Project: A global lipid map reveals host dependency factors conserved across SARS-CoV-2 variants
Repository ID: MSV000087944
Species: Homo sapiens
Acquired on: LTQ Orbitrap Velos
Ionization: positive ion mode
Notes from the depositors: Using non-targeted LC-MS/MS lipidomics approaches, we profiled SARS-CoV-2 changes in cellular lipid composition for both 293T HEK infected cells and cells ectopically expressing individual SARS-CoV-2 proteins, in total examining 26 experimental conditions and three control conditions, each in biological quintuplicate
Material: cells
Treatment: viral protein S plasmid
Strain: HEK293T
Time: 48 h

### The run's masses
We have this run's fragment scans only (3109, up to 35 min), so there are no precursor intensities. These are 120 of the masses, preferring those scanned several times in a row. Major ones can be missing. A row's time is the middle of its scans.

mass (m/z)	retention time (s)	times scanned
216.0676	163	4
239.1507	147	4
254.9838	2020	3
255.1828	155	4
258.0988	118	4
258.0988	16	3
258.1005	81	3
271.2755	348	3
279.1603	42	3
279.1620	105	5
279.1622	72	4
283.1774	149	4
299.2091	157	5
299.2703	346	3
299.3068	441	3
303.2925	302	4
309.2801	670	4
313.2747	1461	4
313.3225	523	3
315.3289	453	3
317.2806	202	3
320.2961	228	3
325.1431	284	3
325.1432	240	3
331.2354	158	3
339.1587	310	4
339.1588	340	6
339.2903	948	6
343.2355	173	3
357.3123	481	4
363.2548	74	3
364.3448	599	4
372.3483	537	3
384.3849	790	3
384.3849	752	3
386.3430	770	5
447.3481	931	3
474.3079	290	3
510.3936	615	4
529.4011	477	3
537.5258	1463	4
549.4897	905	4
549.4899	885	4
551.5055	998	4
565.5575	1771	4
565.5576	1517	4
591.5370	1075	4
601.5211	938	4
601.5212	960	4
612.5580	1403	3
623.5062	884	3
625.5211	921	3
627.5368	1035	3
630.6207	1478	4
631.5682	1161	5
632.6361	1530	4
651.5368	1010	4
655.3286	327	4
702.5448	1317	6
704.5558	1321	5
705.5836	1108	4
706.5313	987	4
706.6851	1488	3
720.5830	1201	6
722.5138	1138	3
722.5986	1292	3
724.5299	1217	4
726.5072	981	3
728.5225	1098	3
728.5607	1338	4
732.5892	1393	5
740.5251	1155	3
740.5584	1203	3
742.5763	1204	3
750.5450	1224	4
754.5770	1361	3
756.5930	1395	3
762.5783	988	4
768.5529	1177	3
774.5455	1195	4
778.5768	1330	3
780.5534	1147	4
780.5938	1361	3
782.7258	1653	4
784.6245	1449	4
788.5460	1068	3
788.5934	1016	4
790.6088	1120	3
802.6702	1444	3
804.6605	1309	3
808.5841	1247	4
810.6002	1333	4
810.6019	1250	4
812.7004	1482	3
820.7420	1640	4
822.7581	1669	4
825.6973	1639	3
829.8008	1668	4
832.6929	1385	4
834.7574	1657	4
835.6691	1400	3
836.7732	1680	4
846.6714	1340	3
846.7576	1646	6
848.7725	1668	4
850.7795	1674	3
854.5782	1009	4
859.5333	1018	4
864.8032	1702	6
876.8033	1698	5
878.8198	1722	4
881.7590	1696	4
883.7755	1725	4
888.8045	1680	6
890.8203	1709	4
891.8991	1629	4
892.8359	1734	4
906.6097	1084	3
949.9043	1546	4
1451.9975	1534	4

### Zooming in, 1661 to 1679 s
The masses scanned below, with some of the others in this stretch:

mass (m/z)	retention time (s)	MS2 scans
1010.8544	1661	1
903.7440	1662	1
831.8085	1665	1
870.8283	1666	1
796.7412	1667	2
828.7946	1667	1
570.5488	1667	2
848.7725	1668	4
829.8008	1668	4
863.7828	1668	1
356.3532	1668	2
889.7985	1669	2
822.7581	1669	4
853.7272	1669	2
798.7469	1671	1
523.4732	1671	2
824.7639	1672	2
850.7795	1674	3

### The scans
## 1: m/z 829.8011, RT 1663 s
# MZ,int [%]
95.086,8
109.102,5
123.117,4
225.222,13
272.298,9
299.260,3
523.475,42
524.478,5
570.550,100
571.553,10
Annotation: Low-mass fragments fit 109.102 C8H13+, 95.086 C7H11+.

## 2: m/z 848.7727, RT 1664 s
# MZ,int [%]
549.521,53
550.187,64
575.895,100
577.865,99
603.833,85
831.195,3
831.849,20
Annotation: Best ion formula, uncertain: C53H102NO6+. This scan alone may not settle the call. Much of the strong signal is not assigned to this ion.

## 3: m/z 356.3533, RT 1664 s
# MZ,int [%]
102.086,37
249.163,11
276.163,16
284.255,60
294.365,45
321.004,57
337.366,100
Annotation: Ion formula C22H46NO2+; adduct and structure open. Much of the strong signal is not assigned to this ion.

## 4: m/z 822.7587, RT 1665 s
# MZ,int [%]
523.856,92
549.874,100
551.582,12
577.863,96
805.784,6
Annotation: Best ion formula, uncertain: C51H100NO6+. This scan alone may not settle the call. Much of the strong signal is not assigned to this ion.

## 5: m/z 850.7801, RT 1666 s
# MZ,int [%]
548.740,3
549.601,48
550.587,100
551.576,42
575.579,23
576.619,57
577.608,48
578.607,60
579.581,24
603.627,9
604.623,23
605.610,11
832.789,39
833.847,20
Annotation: Best ion formula, uncertain: C53H102NO6+. What was isolated is the M+2 isotope of that ion.

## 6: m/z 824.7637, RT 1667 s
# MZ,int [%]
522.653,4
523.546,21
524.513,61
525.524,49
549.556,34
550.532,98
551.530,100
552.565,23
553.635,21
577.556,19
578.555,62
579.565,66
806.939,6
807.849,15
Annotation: Best ion formula, uncertain: C51H100NO6+. What was isolated is the M+2 isotope of that ion.

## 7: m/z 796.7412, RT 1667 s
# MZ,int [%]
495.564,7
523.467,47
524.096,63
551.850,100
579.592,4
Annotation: Ion formula C49H98NO6+; adduct and structure open. Much of the strong signal is not assigned to this ion.

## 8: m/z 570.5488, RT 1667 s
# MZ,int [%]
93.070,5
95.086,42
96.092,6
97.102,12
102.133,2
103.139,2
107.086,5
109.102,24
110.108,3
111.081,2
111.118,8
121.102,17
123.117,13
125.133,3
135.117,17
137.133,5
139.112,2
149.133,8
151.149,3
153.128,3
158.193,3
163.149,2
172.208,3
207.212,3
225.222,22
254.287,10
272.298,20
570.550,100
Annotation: Formula candidates: C35H72NO4+, score 0.36. Low-mass fragments fit 163.149 C12H19+, 153.128 C10H17O+, 151.149 C11H19+, 149.133 C11H17+, 137.133 C10H17+, 135.117 C10H15+, 125.133 C9H17+, 123.117 C9H15+, 121.102 C9H13+, 111.118 C8H15+, 109.102 C8H13+, 107.086 C8H11+, 97.102 C7H13+, 95.086 C7H11+, 93.070 C7H9+.

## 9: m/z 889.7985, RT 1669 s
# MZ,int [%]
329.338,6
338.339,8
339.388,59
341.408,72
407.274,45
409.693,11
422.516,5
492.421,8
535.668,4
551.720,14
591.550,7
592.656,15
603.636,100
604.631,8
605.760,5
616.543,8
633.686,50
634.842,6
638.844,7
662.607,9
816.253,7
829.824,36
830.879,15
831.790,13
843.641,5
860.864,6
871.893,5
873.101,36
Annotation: Best ion formula, uncertain: C55H105N2O6+. Another ion of the same compound would help confirm this.

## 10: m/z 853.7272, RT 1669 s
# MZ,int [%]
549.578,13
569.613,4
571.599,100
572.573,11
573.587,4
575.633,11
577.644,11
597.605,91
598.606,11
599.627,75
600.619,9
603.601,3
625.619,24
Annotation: Ion formula C53H98NaO6+; adduct and structure open. This scan alone may not settle the call.

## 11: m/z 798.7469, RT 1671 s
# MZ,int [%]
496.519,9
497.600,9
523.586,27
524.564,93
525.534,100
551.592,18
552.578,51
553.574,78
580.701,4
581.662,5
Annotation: Best ion formula, uncertain: C49H98NO6+. What was isolated is the M+2 isotope of that ion.

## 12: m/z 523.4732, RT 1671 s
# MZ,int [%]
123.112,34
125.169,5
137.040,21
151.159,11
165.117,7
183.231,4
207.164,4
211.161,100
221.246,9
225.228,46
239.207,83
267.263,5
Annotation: Ion formula C33H63O4+; adduct and structure open. This scan alone may not settle the call. Much of the strong signal is not assigned to this ion.

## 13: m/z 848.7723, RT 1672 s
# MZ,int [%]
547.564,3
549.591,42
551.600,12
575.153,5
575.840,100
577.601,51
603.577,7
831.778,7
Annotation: Best ion formula, uncertain: C53H102NO6+.

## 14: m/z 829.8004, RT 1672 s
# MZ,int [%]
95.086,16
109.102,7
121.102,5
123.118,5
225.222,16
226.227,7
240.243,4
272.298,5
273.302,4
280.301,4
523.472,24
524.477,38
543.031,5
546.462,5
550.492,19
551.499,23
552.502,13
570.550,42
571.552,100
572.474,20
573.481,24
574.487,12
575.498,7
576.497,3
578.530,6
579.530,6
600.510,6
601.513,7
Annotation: Low-mass fragments fit 123.118 C9H15+, 121.102 C9H13+, 109.102 C8H13+, 95.086 C7H11+.

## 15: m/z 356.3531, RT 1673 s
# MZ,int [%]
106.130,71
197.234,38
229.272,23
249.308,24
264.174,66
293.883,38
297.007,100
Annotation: Best ion formula, uncertain: C22H46NO2+. Much of the strong signal is not assigned to this ion.

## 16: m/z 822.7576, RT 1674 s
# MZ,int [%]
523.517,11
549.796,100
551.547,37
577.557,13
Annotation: Best ion formula, uncertain: C51H100NO6+. This scan alone may not settle the call. Much of the strong signal is not assigned to this ion.

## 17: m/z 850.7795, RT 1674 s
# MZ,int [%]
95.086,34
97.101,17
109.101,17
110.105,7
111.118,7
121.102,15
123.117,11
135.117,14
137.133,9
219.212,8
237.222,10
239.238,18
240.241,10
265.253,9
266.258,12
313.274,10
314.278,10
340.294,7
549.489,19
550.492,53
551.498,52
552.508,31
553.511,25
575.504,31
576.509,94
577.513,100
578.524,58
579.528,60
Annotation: Ion formula C53H102NO6+; adduct and structure open. What was isolated is the M+2 isotope of that ion.

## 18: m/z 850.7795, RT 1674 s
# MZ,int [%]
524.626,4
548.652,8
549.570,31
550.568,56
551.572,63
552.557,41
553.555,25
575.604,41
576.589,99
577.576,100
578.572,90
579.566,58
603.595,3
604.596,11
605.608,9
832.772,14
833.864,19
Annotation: Ion formula C53H102NO6+; adduct and structure open. What was isolated is the M+2 isotope of that ion.

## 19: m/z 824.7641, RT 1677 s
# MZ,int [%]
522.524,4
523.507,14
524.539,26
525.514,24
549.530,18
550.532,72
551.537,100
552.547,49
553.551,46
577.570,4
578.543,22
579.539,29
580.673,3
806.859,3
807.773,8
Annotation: Best ion formula, uncertain: C51H100NO6+. What was isolated is the M+2 isotope of that ion.

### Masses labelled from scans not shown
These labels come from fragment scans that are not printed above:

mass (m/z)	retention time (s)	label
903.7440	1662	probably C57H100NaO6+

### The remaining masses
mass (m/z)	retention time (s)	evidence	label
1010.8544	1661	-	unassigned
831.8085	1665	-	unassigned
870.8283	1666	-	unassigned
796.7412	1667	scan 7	probably C49H98NO6+ (the spectrum may be mixed)
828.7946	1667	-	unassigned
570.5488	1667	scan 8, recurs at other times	unassigned (perhaps background, or a peak's tail)
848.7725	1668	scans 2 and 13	tentatively C53H102NO6+ (the spectrum may be mixed)
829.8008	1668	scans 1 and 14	unassigned
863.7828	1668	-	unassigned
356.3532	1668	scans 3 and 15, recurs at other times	probably C22H46NO2+ (the spectrum may be mixed) (perhaps background, or a peak's tail)
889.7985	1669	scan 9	tentatively C55H105N2O6+
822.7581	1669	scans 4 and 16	tentatively C51H100NO6+ (the spectrum may be mixed)
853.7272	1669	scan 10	probably C53H98NaO6+
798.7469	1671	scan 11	perhaps an isotope peak of C49H98NO6+
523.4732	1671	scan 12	probably C33H63O4+ (the spectrum may be mixed)
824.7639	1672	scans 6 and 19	perhaps an isotope peak of C51H100NO6+
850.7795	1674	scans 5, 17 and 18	perhaps an isotope peak of C53H102NO6+